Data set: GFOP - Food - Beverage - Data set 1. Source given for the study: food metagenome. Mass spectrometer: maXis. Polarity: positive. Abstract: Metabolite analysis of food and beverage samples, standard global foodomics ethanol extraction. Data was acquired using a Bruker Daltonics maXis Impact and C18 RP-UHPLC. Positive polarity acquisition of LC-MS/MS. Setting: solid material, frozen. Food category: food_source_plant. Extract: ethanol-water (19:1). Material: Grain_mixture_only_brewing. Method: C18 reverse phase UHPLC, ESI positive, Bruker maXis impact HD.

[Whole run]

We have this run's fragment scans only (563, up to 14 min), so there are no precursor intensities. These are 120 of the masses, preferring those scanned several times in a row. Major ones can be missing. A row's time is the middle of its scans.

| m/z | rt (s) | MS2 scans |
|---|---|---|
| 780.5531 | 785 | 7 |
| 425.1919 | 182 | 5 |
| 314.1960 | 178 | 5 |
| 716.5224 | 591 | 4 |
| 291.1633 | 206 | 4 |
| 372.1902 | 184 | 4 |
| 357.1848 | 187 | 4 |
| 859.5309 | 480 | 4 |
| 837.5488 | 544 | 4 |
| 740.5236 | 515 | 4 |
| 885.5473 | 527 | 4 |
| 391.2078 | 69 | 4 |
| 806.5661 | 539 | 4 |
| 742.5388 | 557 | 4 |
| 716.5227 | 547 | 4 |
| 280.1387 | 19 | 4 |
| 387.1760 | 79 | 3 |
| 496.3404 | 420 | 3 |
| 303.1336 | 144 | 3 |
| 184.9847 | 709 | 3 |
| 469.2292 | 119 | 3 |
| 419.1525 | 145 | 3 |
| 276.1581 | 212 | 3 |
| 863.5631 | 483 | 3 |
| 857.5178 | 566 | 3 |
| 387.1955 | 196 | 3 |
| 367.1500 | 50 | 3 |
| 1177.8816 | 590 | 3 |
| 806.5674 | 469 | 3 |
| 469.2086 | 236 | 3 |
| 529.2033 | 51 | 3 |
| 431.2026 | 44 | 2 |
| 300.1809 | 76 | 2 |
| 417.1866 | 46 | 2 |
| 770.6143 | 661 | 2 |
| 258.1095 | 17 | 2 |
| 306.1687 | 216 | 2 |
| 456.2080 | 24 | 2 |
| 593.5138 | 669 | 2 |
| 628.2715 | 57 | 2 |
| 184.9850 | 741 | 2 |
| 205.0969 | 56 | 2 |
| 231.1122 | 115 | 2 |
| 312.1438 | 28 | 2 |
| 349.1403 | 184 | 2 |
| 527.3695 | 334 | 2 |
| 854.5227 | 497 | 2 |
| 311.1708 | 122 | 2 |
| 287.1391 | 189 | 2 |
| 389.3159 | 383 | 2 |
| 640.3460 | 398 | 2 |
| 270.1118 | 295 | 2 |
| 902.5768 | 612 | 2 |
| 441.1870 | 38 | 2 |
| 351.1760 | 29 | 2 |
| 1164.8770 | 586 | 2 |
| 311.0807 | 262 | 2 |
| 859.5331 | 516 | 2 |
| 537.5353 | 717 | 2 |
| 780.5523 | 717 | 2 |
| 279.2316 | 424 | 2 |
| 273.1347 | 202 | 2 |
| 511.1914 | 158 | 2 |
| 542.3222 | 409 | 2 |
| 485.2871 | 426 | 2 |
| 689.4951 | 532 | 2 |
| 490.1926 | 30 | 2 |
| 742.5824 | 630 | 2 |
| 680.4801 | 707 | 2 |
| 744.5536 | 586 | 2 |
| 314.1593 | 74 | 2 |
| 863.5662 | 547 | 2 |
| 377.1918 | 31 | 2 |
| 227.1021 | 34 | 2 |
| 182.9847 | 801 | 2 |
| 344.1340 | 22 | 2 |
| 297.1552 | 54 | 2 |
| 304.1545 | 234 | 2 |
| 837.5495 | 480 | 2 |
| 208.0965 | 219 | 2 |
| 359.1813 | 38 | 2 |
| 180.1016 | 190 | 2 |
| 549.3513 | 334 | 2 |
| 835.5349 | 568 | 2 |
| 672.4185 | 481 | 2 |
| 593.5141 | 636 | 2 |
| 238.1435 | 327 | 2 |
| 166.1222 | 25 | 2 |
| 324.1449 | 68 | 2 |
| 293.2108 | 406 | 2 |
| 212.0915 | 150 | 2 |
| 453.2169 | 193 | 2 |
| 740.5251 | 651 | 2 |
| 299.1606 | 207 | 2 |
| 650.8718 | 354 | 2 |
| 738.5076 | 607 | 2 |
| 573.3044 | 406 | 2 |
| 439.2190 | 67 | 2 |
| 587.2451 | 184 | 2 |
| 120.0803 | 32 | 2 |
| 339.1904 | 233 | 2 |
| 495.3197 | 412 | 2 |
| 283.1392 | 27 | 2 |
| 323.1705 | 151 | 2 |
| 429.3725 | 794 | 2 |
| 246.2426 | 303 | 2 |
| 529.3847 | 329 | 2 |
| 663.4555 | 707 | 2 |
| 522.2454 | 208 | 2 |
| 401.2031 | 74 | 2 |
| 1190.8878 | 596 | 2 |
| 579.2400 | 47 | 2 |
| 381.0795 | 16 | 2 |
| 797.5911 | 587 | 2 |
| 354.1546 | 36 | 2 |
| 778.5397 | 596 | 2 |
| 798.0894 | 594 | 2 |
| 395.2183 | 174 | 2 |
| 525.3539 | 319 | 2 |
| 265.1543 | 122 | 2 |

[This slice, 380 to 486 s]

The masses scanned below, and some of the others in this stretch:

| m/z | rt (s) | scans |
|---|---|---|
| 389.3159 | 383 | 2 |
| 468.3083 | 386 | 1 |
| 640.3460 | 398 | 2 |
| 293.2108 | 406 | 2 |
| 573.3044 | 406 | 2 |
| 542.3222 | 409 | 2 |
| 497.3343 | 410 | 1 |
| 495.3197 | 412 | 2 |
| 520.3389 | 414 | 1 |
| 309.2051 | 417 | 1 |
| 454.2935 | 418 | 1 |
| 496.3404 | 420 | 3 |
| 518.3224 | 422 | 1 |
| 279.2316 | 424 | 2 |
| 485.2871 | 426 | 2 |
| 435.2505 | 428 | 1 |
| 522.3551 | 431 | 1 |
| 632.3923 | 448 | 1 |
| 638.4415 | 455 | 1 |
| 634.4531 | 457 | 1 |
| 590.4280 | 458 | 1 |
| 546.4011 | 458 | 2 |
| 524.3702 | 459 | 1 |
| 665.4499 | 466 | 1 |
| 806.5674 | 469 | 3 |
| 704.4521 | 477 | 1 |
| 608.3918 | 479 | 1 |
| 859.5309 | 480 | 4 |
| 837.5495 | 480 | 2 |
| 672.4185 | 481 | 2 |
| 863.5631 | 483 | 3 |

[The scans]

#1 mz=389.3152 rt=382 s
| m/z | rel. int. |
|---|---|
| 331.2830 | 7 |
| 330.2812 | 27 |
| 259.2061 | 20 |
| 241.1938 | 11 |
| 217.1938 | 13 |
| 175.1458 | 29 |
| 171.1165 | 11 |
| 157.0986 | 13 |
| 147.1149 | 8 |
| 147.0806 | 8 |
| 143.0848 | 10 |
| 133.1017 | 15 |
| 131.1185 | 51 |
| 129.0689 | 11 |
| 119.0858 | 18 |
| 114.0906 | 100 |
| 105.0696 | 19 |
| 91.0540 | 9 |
Fragments with one fitting formula: 171.1165 C13H15+, 143.0848 C11H11+, 133.1017 C10H13+, 131.1185 C6H15N2O+, 119.0858 C9H11+, 105.0696 C8H9+, 91.0540 C7H7+. Formula candidates: C24H41N2O2+ 0.37.

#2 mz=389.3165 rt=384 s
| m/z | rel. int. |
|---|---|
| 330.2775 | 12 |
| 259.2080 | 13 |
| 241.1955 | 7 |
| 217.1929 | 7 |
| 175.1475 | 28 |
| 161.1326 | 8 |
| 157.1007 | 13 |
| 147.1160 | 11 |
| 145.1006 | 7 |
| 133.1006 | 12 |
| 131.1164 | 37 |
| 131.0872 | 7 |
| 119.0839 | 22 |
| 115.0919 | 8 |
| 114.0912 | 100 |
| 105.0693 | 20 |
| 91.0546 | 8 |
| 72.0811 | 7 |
Formula candidates: C24H41N2O2+ 0.51. If right, neutral C24H40N2O2, [M+H]+. If C24H41N2O2+: peaks explained: 330.2775 C22H36NO+, 241.1955 C18H25+, 217.1929 C16H25+, 175.1475 C13H19+, 161.1326 C12H17+, 157.1007 C12H13+, 147.1160 C11H15+, 145.1006 C11H13+, 133.1006 C10H13+, 131.1164 C6H15N2O+, 119.0839 C9H11+, 114.0912 C6H12NO+, 105.0693 C8H9+, 91.0546 C7H7+, 72.0811 C4H10N+.

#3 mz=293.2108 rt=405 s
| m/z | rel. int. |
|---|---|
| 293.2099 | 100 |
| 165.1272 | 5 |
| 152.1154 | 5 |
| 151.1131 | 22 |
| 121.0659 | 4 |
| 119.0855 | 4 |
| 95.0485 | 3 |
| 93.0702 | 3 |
Composition C18H29O3+; not identified further. This scan alone may not settle the call.

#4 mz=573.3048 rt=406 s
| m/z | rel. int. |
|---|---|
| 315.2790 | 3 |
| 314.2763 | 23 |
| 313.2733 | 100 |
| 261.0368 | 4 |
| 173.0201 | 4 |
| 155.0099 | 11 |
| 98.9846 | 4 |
Likely the lipid LPI 16:0 (C25H49O12P, [M+H]+). Estimated probability 0.90.
Peak formulas, by exact mass: 155.0099: C3H8O5P+ | 313.2733: C19H37O3+

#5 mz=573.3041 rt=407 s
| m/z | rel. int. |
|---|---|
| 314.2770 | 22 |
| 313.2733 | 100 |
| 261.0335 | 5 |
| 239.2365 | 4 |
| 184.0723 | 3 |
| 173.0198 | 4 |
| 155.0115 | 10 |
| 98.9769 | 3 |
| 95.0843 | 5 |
Likely the lipid LPI 16:0 (C25H49O12P, [M+H]+). Estimated probability 0.89.
Peak formulas, by exact mass: 95.0843: C7H11+ | 173.0198: C3H10O6P+ | 313.2733: C19H37O3+

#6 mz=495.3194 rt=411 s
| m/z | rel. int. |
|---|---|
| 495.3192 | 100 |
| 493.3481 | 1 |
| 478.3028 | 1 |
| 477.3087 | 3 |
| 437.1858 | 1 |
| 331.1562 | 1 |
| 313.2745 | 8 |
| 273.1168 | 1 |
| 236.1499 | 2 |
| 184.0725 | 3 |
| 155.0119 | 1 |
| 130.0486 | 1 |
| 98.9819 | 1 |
Ion formula probably C23H48N2O7P+. Another ion of the same compound would help confirm this. Estimated probability 0.80.
Peak formulas, by exact mass: 130.0486: C5H8NO3+ | 184.0725: C5H15NO4P+ | 477.3087: C23H46N2O6P+ loss of H2O | 495.3192: precursor

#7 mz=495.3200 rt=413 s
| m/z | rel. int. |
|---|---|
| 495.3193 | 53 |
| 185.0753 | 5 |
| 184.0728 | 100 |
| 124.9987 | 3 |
Ion formula probably C23H48N2O7P+. Another ion of the same compound would help confirm this. Estimated probability 0.76.
Peak formulas, by exact mass: 184.0728: C5H15NO4P+ | 495.3193: precursor

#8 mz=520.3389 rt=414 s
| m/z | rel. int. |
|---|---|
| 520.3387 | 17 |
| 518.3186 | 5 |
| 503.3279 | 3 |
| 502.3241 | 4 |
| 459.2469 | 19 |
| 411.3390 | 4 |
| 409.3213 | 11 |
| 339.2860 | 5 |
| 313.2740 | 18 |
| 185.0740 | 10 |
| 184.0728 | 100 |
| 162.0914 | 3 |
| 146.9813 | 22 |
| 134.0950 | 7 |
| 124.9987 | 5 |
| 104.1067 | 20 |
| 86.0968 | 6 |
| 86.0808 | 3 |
A weak lead: LPC 18:2, C26H50NO7P, [M+H]+. Estimated probability 0.53.
Peak formulas, by exact mass: 86.0968: C5H12N+ | 104.1067: C5H14NO+ | 124.9987: C2H6O4P+ | 134.0950: C9H12N+ | 184.0728: C5H15NO4P+ | 313.2740: C19H37O3+ | 339.2860: C21H39O3+ | 502.3241: C26H49NO6P+ loss of H2O | 520.3387: precursor

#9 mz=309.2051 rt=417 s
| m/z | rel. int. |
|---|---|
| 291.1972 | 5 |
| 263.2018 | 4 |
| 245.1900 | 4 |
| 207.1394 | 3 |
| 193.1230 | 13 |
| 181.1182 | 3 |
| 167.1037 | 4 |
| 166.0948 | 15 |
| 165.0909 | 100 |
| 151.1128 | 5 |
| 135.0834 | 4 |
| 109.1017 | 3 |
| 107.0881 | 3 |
Likely formula C18H28O4 ([M+H]+, ion C18H29O4+). This scan alone may not settle the call. Estimated probability 0.74.
Peak formulas, by exact mass: 165.0909: C10H13O2+ | 193.1230: C12H17O2+ | 245.1900: C17H25O+ loss of CH2O2 + H2O

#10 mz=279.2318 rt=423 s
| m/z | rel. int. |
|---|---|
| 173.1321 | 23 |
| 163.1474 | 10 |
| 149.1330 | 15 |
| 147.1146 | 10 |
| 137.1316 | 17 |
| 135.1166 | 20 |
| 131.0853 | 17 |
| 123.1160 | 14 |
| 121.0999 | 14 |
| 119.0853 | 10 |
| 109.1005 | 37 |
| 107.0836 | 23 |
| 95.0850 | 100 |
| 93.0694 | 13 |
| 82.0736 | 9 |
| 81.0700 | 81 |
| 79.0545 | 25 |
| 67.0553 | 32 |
Likely the lipid FA 18:3 (C18H30O2, [M+H]+). Estimated probability 0.81.
Peak formulas, by exact mass: 67.0553: C5H7+ | 79.0545: C6H7+ | 81.0700: C6H9+ | 93.0694: C7H9+ | 95.0850: C7H11+ | 109.1005: C8H13+ | 119.0853: C9H11+ | 121.0999: C9H13+ | 123.1160: C9H15+ | 131.0853: C10H11+ | 135.1166: C10H15+ | 137.1316: C10H17+ | 149.1330: C11H17+ | 163.1474: C12H19+

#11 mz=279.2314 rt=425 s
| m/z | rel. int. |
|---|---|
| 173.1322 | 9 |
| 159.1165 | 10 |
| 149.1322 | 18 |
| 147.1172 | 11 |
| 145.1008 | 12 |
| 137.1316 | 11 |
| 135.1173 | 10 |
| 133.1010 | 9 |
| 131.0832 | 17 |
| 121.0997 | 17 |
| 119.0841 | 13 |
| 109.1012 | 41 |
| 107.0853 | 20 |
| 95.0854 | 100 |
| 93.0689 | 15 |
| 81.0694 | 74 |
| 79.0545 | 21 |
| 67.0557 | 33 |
Likely the lipid FA 18:3 (C18H30O2, [M+H]+). Estimated probability 0.81.
Peak formulas, by exact mass: 79.0545: C6H7+ | 81.0694: C6H9+ | 93.0689: C7H9+ | 95.0854: C7H11+ | 107.0853: C8H11+ | 109.1012: C8H13+ | 119.0841: C9H11+ | 121.0997: C9H13+ | 133.1010: C10H13+ | 135.1173: C10H15+ | 137.1316: C10H17+ | 145.1008: C11H13+ | 147.1172: C11H15+ | 149.1322: C11H17+

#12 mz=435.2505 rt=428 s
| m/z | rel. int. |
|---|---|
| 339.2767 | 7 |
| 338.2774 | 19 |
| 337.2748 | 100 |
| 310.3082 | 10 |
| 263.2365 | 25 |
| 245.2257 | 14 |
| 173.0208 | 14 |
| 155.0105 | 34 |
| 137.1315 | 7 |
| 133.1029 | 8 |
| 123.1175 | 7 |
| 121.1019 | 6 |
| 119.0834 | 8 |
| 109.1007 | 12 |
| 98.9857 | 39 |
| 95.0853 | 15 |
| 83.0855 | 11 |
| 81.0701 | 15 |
A weak lead: LPA 18:2, C21H39O7P, [M+H]+. Estimated probability 0.57.
Peak formulas, by exact mass: 81.0701: C6H9+ | 83.0855: C6H11+ | 95.0853: C7H11+ | 109.1007: C8H13+ | 121.1019: C9H13+ | 123.1175: C9H15+ | 137.1315: C10H17+ | 155.0105: C3H8O5P+ | 173.0208: C3H10O6P+ | 245.2257: C18H29+ | 263.2365: C18H31O+ | 337.2748: C21H37O3+ loss of H3PO4

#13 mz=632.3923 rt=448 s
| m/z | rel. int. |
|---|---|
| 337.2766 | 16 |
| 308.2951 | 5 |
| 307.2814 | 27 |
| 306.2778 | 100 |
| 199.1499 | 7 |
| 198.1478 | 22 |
Ion formula probably C32H59NO9P+. Estimated probability 0.51.
Possible structures for C32H58NO9P [M+H]+ (probability): CCCCCC=CCC=CCCCCCCCC(=O)NCCOP(=O)(O)OCC(COC(=O)CC)OC(=O)CCCCC, p=0.11 | CCCCCC=CCC=CCCCCCCCC(=O)NCCOP(=O)(O)OCC(COC(=O)CCCCC)OC(=O)CC, p=0.07 | none of these, p=0.82
Peak formulas, by exact mass: 198.1478: C11H20NO2+ | 306.2778: C20H36NO+ | 308.2951: C20H38NO+

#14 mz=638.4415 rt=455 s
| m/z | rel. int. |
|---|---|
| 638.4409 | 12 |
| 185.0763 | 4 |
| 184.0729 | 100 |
A weak lead: PC O-24:1;O2, C32H64NO9P, [M+H]+. Estimated probability 0.74.
Peak formulas, by exact mass: 184.0729: C5H15NO4P+ | 638.4409: precursor

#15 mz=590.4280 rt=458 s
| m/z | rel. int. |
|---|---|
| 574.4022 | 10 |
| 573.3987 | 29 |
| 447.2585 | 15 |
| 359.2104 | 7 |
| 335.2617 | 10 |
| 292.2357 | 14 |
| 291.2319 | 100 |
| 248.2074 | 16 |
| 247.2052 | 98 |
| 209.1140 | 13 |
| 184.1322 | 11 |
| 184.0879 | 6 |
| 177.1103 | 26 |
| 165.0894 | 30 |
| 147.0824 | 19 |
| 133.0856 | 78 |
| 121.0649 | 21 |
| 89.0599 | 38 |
Tentatively CCCCCCCCCc1ccc(OCCOCCOCCOCCOCCOCCOCCOCCO)cc1 or a related isomer (C31H56O9, [M+NH4]+). Estimated probability 0.52. Class: Benzene and substituted derivatives.
Possible structures for C31H56O9 [M+NH4]+ (probability): CCCCCCC(C)(C)c1ccc(OCCOCCOCCOCCOCCOCCOCCOCCO)cc1, p=0.19 | CCCCCCCCCc1ccc(OCCOCCOCCOCCOCCOCCOCCOCCO)cc1, p=0.19 | none of these, p=0.62
Peak formulas, by exact mass: 121.0649: C8H9O+ | 165.0894: C10H13O2+ | 184.1322: C10H18NO2+ | 247.2052: C17H27O+ | 291.2319: C19H31O2+ | 447.2585: C22H39O9+ | 573.3987: C31H57O9+ loss of NH3

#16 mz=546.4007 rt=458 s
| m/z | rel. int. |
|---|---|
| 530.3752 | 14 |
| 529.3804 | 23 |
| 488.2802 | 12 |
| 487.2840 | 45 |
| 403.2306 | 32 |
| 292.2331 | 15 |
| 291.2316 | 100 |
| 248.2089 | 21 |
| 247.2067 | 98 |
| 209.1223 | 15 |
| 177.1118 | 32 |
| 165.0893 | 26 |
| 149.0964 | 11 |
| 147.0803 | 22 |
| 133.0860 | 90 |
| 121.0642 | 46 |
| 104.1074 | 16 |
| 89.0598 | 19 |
Tentatively CCCCCCCCCc1ccc(OCCOCCOCCOCCOCCOCCOCCO)cc1 or a related isomer (C29H52O8, [M+NH4]+). Estimated probability 0.50.
Possible structures for C29H52O8 [M+NH4]+ (probability): CCCCCCCCCc1ccc(OCCOCCOCCOCCOCCOCCOCCO)cc1, p=0.21 | CCCCCCC(C)(C)c1ccc(OCCOCCOCCOCCOCCOCCOCCO)cc1, p=0.17 | none of these, p=0.62
Peak formulas, by exact mass: 121.0642: C8H9O+ | 147.0803: C10H11O+ | 149.0964: C10H13O+ | 165.0893: C10H13O2+ | 247.2067: C17H27O+ | 291.2316: C19H31O2+ | 403.2306: C20H35O8+

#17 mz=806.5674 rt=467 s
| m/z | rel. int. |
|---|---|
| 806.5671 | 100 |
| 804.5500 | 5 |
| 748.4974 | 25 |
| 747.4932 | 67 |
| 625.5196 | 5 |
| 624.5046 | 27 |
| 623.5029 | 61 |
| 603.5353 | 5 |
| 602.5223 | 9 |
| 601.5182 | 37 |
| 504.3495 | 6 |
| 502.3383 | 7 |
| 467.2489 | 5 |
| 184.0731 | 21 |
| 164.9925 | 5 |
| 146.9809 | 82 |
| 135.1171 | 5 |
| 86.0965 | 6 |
Ion formula probably C44H82NNaO8P+. Estimated probability 0.74.
Peak formulas, by exact mass: 86.0965: C5H12N+ | 135.1171: C10H15+ | 146.9809: C2H5NaO4P+ | 164.9925: C2H7NaO5P+ | 467.2489: C23H41NaO6P+ | 747.4932: C41H73NaO8P+ loss of C3H9N | 806.5671: precursor

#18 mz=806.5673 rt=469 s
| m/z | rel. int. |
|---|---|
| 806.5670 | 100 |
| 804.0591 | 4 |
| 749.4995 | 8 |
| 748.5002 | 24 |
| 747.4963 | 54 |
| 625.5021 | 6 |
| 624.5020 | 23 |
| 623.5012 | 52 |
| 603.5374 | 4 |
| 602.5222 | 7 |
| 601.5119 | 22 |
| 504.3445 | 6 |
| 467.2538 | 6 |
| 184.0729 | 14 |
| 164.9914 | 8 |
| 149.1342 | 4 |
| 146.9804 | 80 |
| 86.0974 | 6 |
Ion formula probably C44H82NNaO8P+. Estimated probability 0.74.
Peak formulas, by exact mass: 86.0974: C5H12N+ | 146.9804: C2H5NaO4P+ | 164.9914: C2H7NaO5P+ | 747.4963: C41H73NaO8P+ loss of C3H9N | 806.5670: precursor

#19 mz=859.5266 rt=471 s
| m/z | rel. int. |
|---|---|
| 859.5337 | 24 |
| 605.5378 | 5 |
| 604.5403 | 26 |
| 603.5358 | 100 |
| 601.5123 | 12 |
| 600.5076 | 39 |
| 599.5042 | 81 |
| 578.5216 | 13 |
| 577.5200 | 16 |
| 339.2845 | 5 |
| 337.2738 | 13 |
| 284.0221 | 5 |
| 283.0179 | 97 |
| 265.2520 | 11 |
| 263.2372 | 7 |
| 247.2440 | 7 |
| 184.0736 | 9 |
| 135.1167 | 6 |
A weak lead: PI 36:4, C45H79O13P, [M+H]+. This scan alone may not settle the call. Estimated probability 0.55.
Peak formulas, by exact mass: 135.1167: C10H15+ | 263.2372: C18H31O+ | 265.2520: C18H33O+ | 283.0179: C8H12O9P+ | 337.2738: C21H37O3+ | 577.5200: C37H69O4+ | 599.5042: C39H67O4+ | 603.5358: C39H71O4+ | 859.5337: precursor

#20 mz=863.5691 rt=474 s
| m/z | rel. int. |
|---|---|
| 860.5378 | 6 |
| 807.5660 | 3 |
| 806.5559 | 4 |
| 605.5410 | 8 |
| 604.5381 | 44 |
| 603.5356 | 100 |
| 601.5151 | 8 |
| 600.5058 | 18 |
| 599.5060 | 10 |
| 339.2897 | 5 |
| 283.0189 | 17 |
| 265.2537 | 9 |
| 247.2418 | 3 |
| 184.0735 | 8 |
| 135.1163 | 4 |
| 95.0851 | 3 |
Likely formula C45H83O13P ([M+H]+, ion C45H84O13P+). Estimated probability 0.80.
Peak formulas, by exact mass: 265.2537: C18H33O+ | 283.0189: C8H12O9P+ | 339.2897: C21H39O3+ | 599.5060: C39H67O4+ | 601.5151: C39H69O4+ | 603.5356: C39H71O4+

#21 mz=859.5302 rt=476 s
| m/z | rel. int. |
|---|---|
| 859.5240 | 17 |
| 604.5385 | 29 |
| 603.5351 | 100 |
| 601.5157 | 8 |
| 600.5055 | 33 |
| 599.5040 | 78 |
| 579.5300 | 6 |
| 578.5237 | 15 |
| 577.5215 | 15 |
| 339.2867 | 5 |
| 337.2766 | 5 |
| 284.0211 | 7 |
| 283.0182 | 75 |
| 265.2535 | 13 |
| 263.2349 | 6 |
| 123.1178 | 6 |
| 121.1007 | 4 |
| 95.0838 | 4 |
Ion formula probably C43H81NaO13P+. Estimated probability 0.54.
Peak formulas, by exact mass: 121.1007: C9H13+ | 265.2535: C18H33O+ | 577.5215: C37H69O4+ | 599.5040: C39H67O4+ | 859.5240: precursor

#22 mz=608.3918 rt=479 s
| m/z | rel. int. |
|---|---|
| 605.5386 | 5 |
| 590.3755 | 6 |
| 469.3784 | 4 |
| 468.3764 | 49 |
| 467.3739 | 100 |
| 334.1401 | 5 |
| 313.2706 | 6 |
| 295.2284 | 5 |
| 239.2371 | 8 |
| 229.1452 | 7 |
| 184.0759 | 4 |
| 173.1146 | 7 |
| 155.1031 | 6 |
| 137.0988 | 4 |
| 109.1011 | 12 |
Likely the lipid PE 25:1;O (C30H58NO9P, [M+H]+). Estimated probability 0.72.
Peak formulas, by exact mass: 109.1011: C8H13+ | 184.0759: C12H10NO+ | 239.2371: C16H31O+ | 313.2706: C19H37O3+ | 467.3739: C28H51O5+ | 590.3755: C30H57NO8P+ loss of H2O

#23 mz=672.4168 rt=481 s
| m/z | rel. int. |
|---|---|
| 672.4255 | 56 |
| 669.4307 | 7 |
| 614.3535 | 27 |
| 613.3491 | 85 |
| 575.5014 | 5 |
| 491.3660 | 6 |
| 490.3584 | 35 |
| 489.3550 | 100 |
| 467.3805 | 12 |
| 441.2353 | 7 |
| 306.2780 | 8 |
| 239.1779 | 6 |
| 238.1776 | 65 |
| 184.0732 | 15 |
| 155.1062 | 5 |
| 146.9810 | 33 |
Formula candidates: C33H64NNaO9P+ 0.41.

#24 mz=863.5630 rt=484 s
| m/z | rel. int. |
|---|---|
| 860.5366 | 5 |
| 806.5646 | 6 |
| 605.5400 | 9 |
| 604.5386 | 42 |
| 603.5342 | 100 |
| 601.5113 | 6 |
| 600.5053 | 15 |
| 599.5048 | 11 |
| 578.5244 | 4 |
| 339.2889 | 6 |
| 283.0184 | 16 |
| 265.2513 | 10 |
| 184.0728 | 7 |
Likely formula C45H83O13P ([M+H]+, ion C45H84O13P+). Estimated probability 0.80.
Peak formulas, by exact mass: 265.2513: C18H33O+ | 283.0184: C8H12O9P+ | 339.2889: C21H39O3+ | 599.5048: C39H67O4+ | 603.5342: C39H71O4+

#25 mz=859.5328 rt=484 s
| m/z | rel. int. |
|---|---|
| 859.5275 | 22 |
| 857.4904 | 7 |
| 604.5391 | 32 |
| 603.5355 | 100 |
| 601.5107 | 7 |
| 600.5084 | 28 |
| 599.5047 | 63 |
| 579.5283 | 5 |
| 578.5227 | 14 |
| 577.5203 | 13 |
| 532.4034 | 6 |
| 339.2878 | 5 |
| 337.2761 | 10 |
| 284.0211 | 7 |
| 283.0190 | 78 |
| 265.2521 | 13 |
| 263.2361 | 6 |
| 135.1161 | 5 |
Ion formula probably C43H81NaO13P+. Estimated probability 0.54.
Peak formulas, by exact mass: 135.1161: C10H15+ | 263.2361: C18H31O+ | 265.2521: C18H33O+ | 577.5203: C37H69O4+ | 599.5047: C39H67O4+ | 603.5355: C39H71O4+ | 859.5275: precursor

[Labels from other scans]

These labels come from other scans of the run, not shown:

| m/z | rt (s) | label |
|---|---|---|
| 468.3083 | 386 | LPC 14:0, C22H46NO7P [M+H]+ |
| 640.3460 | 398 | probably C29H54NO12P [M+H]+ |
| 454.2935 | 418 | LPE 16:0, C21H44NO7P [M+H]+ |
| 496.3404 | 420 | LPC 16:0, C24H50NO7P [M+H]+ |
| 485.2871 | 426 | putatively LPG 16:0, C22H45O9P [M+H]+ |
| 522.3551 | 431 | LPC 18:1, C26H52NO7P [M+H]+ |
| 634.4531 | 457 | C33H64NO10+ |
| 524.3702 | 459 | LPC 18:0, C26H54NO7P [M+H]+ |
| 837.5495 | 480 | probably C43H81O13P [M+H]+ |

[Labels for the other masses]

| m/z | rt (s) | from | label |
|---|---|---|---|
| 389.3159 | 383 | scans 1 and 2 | unknown |
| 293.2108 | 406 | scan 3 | probably C18H29O3+ |
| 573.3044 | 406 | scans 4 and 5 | likely LPI 16:0, C25H49O12P [M+H]+ |
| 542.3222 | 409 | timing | probably [M+Na]+ of the molecule that gives 520.3389 (tentatively LPC 18:2) |
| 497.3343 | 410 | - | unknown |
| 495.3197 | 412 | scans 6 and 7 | tentatively C23H48N2O7P+ |
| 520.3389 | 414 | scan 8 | tentatively LPC 18:2, C26H50NO7P [M+H]+ |
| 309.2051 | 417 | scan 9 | probably C18H28O4 [M+H]+ |
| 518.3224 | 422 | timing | probably [M+Na]+ of the molecule that gives 496.3404 (LPC 16:0) |
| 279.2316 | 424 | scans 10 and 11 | likely FA 18:3, C18H30O2 [M+H]+ |
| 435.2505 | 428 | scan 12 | tentatively LPA 18:2, C21H39O7P [M+H]+ |
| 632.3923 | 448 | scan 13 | tentatively C32H59NO9P+ |
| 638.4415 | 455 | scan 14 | tentatively PC O-24:1;O2, C32H64NO9P [M+H]+ |
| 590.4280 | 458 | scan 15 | tentatively CCCCCCCCCc1ccc(OCCOCCOCCOCCOCCOCCOCCOCCO)cc1 or an isomer, C31H56O9 [M+NH4]+, usually a lab contaminant |
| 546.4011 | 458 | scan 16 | tentatively CCCCCCCCCc1ccc(OCCOCCOCCOCCOCCOCCOCCO)cc1 or an isomer, C29H52O8 [M+NH4]+, usually a lab contaminant |
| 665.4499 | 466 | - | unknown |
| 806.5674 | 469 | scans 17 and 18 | tentatively C44H82NNaO8P+ |
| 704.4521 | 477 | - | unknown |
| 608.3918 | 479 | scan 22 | likely PE 25:1;O, C30H58NO9P [M+H]+ |
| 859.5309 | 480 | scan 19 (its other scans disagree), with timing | tentatively PI 36:4, C45H79O13P [M+H]+, though it may just be [M+Na]+ of the molecule that gives 837.5495 (C43H81O13P) |
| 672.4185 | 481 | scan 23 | unknown |
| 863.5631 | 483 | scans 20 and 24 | probably C45H83O13P [M+H]+ |

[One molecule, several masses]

- At 414 s, 2 masses probably come from one molecule, tentatively LPC 18:2 (C26H50NO7P): 520.3389 [M+H]+ and 542.3222 [M+Na]+.
- At 420 s, 2 masses probably come from one molecule, LPC 16:0 (C24H50NO7P): 496.3404 [M+H]+ and 518.3224 [M+Na]+.